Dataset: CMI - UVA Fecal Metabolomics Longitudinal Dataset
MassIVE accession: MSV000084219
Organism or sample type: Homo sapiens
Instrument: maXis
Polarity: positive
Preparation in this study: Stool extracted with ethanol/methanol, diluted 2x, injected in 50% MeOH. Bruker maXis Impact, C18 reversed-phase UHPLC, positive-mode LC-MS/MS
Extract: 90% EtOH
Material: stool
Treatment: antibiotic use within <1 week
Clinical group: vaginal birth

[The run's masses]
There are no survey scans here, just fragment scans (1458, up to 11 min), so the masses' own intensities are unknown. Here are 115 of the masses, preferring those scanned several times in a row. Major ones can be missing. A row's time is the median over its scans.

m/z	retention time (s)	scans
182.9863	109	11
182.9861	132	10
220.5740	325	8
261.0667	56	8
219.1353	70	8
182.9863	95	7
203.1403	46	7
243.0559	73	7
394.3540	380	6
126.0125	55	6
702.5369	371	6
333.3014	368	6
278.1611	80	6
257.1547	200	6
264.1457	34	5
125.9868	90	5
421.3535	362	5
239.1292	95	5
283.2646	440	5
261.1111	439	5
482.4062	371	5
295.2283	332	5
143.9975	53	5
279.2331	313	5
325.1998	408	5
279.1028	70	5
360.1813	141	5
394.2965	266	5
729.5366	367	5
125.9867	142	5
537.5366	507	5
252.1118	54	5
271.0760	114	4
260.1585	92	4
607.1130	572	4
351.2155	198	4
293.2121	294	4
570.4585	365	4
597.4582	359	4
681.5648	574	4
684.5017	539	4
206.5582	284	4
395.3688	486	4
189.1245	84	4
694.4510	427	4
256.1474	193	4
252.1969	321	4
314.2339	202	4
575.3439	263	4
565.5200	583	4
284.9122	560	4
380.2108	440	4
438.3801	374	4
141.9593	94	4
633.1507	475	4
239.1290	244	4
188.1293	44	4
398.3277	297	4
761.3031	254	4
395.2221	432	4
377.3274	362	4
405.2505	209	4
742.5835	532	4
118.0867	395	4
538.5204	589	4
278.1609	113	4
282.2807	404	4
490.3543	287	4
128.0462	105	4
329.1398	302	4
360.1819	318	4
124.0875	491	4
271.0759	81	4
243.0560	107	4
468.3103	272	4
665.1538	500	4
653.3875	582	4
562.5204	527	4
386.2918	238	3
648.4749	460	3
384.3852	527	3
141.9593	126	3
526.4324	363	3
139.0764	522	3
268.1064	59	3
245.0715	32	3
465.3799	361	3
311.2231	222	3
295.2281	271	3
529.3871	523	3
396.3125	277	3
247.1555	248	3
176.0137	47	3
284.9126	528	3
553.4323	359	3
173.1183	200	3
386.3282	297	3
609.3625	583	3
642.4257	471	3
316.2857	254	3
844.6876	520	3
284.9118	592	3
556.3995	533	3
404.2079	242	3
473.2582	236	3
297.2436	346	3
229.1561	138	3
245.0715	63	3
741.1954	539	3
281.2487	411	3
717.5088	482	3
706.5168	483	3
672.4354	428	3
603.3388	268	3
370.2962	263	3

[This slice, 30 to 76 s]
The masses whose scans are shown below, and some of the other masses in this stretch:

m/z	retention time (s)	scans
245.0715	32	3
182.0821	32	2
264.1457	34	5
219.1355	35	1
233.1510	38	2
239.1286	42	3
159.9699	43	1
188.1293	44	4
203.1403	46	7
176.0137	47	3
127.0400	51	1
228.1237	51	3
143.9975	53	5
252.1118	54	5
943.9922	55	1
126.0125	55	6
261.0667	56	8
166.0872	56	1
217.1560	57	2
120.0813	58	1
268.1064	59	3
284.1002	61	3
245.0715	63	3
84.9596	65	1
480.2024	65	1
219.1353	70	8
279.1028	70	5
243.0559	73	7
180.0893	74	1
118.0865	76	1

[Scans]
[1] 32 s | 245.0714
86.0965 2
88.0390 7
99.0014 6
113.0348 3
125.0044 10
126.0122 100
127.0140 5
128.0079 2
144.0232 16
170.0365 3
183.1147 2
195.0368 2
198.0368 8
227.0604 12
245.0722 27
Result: Neutral losses: H2O to 227.0604. Assigned product ions: 227.0604 C8H11N4O2S+, 144.0232 C4H6N3OS+, 126.0122 C4H4N3S+, 99.0014 C3H3N2S+, 88.0390 C3H6NO2+. [M+H]+ of C8H12N4O3S; a weak lead is CON=C(C(=O)NCCO)c1csc(N)n1 or something close to it. Estimated probability 0.52.
Chance of each structure for C8H12N4O3S [M+H]+:
- CON=C(C(=O)NCCO)c1csc(N)n1 (0.38)
- not listed (0.62)

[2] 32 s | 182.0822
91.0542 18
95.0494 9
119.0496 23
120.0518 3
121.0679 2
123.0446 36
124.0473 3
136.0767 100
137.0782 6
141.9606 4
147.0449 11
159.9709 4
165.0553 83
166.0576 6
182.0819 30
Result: Assigned ions: 165.0553 C9H9O3+, 136.0767 C8H10NO+. Ion formula C9H12NO3+; adduct and structure open. Estimated probability 1.00. Likely class: Carboxylic acids and derivatives.

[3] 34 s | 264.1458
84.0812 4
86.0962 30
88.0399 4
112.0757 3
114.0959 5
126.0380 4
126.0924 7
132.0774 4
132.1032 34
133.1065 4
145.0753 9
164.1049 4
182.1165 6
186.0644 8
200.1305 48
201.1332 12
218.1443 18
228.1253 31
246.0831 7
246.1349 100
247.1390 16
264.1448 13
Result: Assigned ions: 246.1349 C11H20NO5+, 228.1253 C11H18NO4+, 132.1032 C6H14NO2+, 126.0924 C7H12NO+, 86.0962 C5H12N+, 84.0812 C5H10N+. C11H22NO6+; most likely C11H21NO6 as [M+H]+. No structure assigned. Estimated probability 0.92. Likely class: Carboxylic acids and derivatives.
Chance of each structure for C11H21NO6 [M+H]+:
- CC(C)CC(NCC(=O)C(O)C(O)CO)C(=O)O (0.08)
- CC(C)CC(NC1OC(CO)C(O)C1O)C(=O)O (in silico) (0.03)
- CC(C)CC(NC(=O)CC(O)C(O)CO)C(=O)O (in silico) (0.03)
- not listed (0.86)

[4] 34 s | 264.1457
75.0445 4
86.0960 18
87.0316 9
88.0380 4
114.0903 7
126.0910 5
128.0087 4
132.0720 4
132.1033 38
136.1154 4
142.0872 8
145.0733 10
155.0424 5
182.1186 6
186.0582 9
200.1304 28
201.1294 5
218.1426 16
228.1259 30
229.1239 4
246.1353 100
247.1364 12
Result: Assigned product ions: 246.1353 C11H20NO5+, 132.1033 C6H14NO2+. C11H22NO6+; most likely C11H21NO6 as [M+H]+. No structure assigned. Estimated probability 0.93. Likely class: Carboxylic acids and derivatives.
Chance of each structure for C11H21NO6 [M+H]+:
- CC(C)CC(NCC(=O)C(O)C(O)CO)C(=O)O (0.19)
- CC(C)CC(NCC1(O)OCC(O)C1O)C(=O)O (in silico) (0.11)
- CCC(C)C(NCC(=O)C(O)C(O)CO)C(=O)O (0.04)
- not listed (0.66)

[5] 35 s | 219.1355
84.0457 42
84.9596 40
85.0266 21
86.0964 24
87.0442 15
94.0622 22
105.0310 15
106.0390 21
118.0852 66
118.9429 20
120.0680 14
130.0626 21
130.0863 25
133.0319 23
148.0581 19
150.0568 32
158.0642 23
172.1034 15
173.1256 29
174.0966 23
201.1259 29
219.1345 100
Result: Neutral losses: H2O to 201.1259. Small ions: 87.0442 C4H7O2+, 86.0964 C5H12N+, 84.0457 C4H6NO+. Commonly read as 86.0964 (leucine or isoleucine immonium), 84.0457 (glutamate or glutamine fragment), though other structures fit. No formula scored well. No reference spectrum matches.

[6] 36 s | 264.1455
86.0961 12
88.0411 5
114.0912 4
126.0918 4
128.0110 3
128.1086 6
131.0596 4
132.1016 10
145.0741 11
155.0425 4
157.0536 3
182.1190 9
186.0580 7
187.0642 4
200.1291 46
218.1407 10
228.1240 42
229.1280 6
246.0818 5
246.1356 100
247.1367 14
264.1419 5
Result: Assigned ions: 246.1356 C11H20NO5+, 228.1240 C11H18NO4+, 218.1407 C10H20NO4+, 200.1291 C10H18NO3+, 132.1016 C6H14NO2+, 86.0961 C5H12N+. C11H22NO6+; most likely C11H21NO6 as [M+H]+. No structure assigned. Estimated probability 0.96. Likely class: Carboxylic acids and derivatives.
Chance of each structure for C11H21NO6 [M+H]+:
- CC(C)CC(NCC(=O)C(O)C(O)CO)C(=O)O (0.19)
- CC(C)CC(NCC1(O)OCC(O)C1O)C(=O)O (in silico) (0.11)
- CCC(C)C(NCC(=O)C(O)C(O)CO)C(=O)O (0.04)
- not listed (0.66)

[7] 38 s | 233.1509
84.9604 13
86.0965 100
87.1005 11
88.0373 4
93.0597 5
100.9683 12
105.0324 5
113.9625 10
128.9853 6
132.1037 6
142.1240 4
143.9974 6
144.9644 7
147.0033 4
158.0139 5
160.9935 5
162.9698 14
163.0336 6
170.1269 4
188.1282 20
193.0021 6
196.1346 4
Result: Peaks explained: 188.1282 C9H18NO3+, 142.1240 C8H16NO+, 86.0965 C5H12N+. C10H21N2O4+; most likely C10H20N2O4 as [M+H]+. No structure assigned. Estimated probability 0.80. Likely class: Carboxylic acids and derivatives.

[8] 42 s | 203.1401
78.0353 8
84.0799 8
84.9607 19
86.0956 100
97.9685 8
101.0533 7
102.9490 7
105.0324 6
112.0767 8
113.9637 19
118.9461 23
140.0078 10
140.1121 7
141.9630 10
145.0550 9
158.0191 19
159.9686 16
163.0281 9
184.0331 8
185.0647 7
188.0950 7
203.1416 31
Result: Ion formula C9H19N2O3+; adduct and structure open. A better scan would help confirm this.

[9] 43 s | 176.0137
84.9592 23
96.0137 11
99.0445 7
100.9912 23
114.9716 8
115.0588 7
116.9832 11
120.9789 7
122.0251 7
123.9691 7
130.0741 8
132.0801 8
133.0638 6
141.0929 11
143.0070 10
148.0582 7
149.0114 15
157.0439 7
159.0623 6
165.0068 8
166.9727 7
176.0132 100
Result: No formula scored well. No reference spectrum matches.

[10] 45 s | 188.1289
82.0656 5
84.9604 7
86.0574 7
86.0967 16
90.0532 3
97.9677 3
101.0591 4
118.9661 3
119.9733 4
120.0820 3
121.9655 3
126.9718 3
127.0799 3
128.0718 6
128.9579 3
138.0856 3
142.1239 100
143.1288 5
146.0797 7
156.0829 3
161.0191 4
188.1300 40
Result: Neutral losses: CH2O2 to 142.1239. C9H18NO3+; most likely C9H17NO3 as [M+H]+. No structure assigned. Estimated probability 0.91. Likely class: Carboxylic acids and derivatives. A better scan would help confirm this.
Chance of each structure for C9H17NO3 [M+H]+:
- 1-butyl-4-hydroxypyrrolidine-2-carboxylic acid, CCCCN1CC(O)CC1C(=O)O (0.07)
- 4-methyl-2-(2-oxopropylamino)pentanoic acid, CC(=O)CNC(CC(C)C)C(=O)O (0.07)
- 4-hydroxy-1-(2-methylpropyl)pyrrolidine-2-carboxylic acid, CC(C)CN1CC(O)CC1C(=O)O (0.05)
- not listed (0.81)

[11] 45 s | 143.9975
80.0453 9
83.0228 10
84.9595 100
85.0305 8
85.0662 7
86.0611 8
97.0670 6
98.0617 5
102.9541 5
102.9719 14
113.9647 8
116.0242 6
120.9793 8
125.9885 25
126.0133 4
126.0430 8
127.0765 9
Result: Likely inorganic or metal-containing ion. Estimated probability 0.80.

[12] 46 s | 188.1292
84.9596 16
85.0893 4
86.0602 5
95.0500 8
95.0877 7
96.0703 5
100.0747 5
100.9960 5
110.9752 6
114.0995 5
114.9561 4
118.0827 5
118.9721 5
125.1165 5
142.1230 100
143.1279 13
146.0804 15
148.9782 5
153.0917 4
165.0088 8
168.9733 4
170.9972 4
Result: Fragments: 153.0917 C9H13O2+, 142.1230 C8H16NO+, 95.0500 C6H7O+, 86.0602 C4H8NO+. C9H18NO3+; most likely C9H17NO3 as [M+H]+. No structure assigned. Estimated probability 0.92. Likely class: Carboxylic acids and derivatives.

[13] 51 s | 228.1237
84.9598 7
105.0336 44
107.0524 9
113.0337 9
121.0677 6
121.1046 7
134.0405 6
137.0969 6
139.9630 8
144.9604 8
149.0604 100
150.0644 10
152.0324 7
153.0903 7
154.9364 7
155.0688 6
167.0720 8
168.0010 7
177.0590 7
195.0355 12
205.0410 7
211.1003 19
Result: Peaks explained: 149.0604 C9H9O2+, 105.0336 C7H5O+. Ion formula C11H18NO4+; adduct and structure open. Estimated probability 0.99.

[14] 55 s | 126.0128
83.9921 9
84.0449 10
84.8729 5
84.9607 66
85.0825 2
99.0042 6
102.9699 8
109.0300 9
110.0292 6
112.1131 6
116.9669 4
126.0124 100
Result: Likely inorganic or metal-containing ion. Estimated probability 0.80.

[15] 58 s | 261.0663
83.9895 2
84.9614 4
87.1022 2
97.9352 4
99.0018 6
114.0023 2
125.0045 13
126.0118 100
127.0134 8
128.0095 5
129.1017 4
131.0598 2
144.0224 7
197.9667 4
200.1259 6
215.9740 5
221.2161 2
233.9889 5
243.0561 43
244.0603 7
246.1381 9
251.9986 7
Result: Neutral losses: H2O to 243.0561. C8H13N4O4S+; most likely C8H12N4O4S as [M+H]+. No structure assigned. A better scan would help confirm this. Estimated probability 0.72.
Chance of each structure for C8H12N4O4S [M+H]+:
- CON=C(C(=O)NCC(O)O)c1csc(N)n1 (0.15)
- not listed (0.85)

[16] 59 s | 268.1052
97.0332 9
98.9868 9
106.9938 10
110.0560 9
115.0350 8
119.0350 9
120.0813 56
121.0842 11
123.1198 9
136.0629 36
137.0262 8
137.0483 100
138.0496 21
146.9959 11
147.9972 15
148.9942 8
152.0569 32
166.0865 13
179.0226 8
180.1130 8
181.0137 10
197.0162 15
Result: Neutral losses: C5H8O4 to 136.0629. Peaks explained: 180.1130 C9H14N3O+, 152.0569 C5H6N5O+, 136.0629 C5H6N5+, 120.0813 C8H10N+. Best ion formula, uncertain: C10H14N5O4+. Estimated probability 0.59.

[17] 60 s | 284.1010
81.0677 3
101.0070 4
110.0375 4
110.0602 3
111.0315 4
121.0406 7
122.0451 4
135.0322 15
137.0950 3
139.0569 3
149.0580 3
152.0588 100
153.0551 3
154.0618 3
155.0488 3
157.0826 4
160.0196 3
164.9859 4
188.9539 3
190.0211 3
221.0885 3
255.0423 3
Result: C10H14N5O5+; most likely C10H13N5O5 as [M+H]+. No structure assigned. Estimated probability 1.00.
Chance of each structure for C10H13N5O5 [M+H]+:
- Guanosine, Nc1nc2c(ncn2C2OC(CO)C(O)C2O)c(=O)[nH]1 (0.24)
- Crotonoside, Nc1nc(O)nc2c1ncn2C1OC(CO)C(O)C1O (0.07)
- not listed (0.69)

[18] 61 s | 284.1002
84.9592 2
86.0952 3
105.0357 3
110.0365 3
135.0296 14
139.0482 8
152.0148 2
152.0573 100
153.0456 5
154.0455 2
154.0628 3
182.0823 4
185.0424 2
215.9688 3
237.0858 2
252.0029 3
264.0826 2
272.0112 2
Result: Neutral losses: C5H8O4 to 152.0573. Fragment formulas: 152.0573 C5H6N5O+, 135.0296 C4H7O5+. Tentatively Guanosine, Nc1nc2c(ncn2C2OC(CO)C(O)C2O)c(=O)[nH]1 (C10H13N5O5, [M+H]+). Estimated probability 0.70.
Chance of each structure for C10H13N5O5 [M+H]+:
- Guanosine, Nc1nc2c(ncn2C2OC(CO)C(O)C2O)c(=O)[nH]1 (0.70)
- not listed (0.30)

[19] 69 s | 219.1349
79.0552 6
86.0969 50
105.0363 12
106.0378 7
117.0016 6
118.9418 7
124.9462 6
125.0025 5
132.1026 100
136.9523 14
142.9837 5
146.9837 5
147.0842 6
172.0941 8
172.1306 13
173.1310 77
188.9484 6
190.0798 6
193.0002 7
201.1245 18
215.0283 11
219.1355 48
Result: Fragment formulas: 201.1245 C9H17N2O3+, 132.1026 C6H14NO2+, 86.0969 C5H12N+, 79.0552 C6H7+. C9H19N2O4+; most likely C9H18N2O4 as [M+H]+. No structure assigned. Estimated probability 0.97. Likely class: Carboxylic acids and derivatives.
Chance of each structure for C9H18N2O4 [M+H]+:
- Serylleucine, CC(C)CC(NC(=O)C(N)CO)C(=O)O (0.21)
- CC(C)CC(NC(=O)C(O)CN)C(=O)O (0.09)
- not listed (0.70)

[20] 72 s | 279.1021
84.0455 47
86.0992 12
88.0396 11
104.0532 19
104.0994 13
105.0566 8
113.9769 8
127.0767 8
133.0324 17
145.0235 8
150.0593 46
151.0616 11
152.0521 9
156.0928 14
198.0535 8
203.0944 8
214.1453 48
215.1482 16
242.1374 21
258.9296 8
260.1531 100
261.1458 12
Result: Neutral losses: C5H7NO3 to 150.0593. Fragment formulas: 150.0593 C5H12NO2S+, 104.0532 C4H10NS+, 84.0455 C4H6NO+. Best ion formula, uncertain: C10H19N2O5S+. Some main peaks are unassigned, so the spectrum may be mixed.

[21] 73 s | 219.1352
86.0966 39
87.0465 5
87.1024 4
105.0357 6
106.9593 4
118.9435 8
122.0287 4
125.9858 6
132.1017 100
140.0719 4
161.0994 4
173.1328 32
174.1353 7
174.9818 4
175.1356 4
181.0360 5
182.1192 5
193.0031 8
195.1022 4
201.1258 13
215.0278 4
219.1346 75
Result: Fragments: 140.0719 C7H10NO2+, 132.1017 C6H14NO2+, 86.0966 C5H12N+. C9H19N2O4+; most likely C9H18N2O4 as [M+H]+. No structure assigned. Estimated probability 0.98. Likely class: Carboxylic acids and derivatives.
Chance of each structure for C9H18N2O4 [M+H]+:
- Serylleucine, CC(C)CC(NC(=O)C(N)CO)C(=O)O (0.42)
- CC(C)CC(NC(=O)C(O)CN)C(=O)O (0.10)
- not listed (0.48)

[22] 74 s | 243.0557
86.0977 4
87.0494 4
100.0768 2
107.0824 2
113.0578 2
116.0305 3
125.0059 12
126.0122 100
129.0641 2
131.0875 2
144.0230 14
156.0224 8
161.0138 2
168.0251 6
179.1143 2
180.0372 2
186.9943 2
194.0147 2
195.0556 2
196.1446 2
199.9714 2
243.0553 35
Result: Assigned ions: 144.0230 C4H6N3OS+, 126.0122 C4H4N3S+, 125.0059 C6H5OS+. C8H11N4O3S+; most likely C8H10N4O3S as [M+H]+. No structure assigned. Estimated probability 0.82.
Chance of each structure for C8H10N4O3S [M+H]+:
- CON=C(C(=O)NCC=O)c1csc(N)n1 (0.15)
- not listed (0.85)

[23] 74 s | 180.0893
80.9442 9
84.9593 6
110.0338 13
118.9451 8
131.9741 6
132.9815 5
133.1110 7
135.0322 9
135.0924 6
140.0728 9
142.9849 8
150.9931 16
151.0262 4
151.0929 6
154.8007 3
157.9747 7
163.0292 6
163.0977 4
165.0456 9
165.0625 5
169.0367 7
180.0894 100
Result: Neutral losses: C2H7N to 135.0322. Small ions: 135.0924 C8H11N2+. No formula scored well. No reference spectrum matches.

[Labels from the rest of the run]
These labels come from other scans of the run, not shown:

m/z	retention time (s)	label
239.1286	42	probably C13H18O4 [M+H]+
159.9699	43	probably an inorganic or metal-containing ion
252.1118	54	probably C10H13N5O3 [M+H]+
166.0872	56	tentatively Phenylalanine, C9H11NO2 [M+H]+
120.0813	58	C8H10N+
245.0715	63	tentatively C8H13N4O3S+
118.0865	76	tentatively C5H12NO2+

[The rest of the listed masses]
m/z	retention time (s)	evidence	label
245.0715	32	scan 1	tentatively CON=C(C(=O)NCCO)c1csc(N)n1 or an isomer, C8H12N4O3S [M+H]+
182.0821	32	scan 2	C9H12NO3+
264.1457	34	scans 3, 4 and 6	probably C11H21NO6 [M+H]+
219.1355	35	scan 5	no label
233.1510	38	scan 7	probably C10H20N2O4 [M+H]+
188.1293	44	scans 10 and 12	probably C9H17NO3 [M+H]+
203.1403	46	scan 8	probably C9H19N2O3+
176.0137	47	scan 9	no label
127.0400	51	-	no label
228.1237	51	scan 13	C11H18NO4+
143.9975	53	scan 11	probably an inorganic or metal-containing ion
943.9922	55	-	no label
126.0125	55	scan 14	probably an inorganic or metal-containing ion
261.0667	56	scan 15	probably C8H12N4O4S [M+H]+
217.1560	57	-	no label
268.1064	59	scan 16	tentatively C10H14N5O4+
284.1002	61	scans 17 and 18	tentatively Guanosine, C10H13N5O5 [M+H]+
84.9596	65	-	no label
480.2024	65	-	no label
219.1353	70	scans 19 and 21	probably C9H18N2O4 [M+H]+
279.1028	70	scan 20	tentatively C10H19N2O5S+ (the spectrum may be mixed)
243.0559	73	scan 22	probably C8H10N4O3S [M+H]+
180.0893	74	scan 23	no label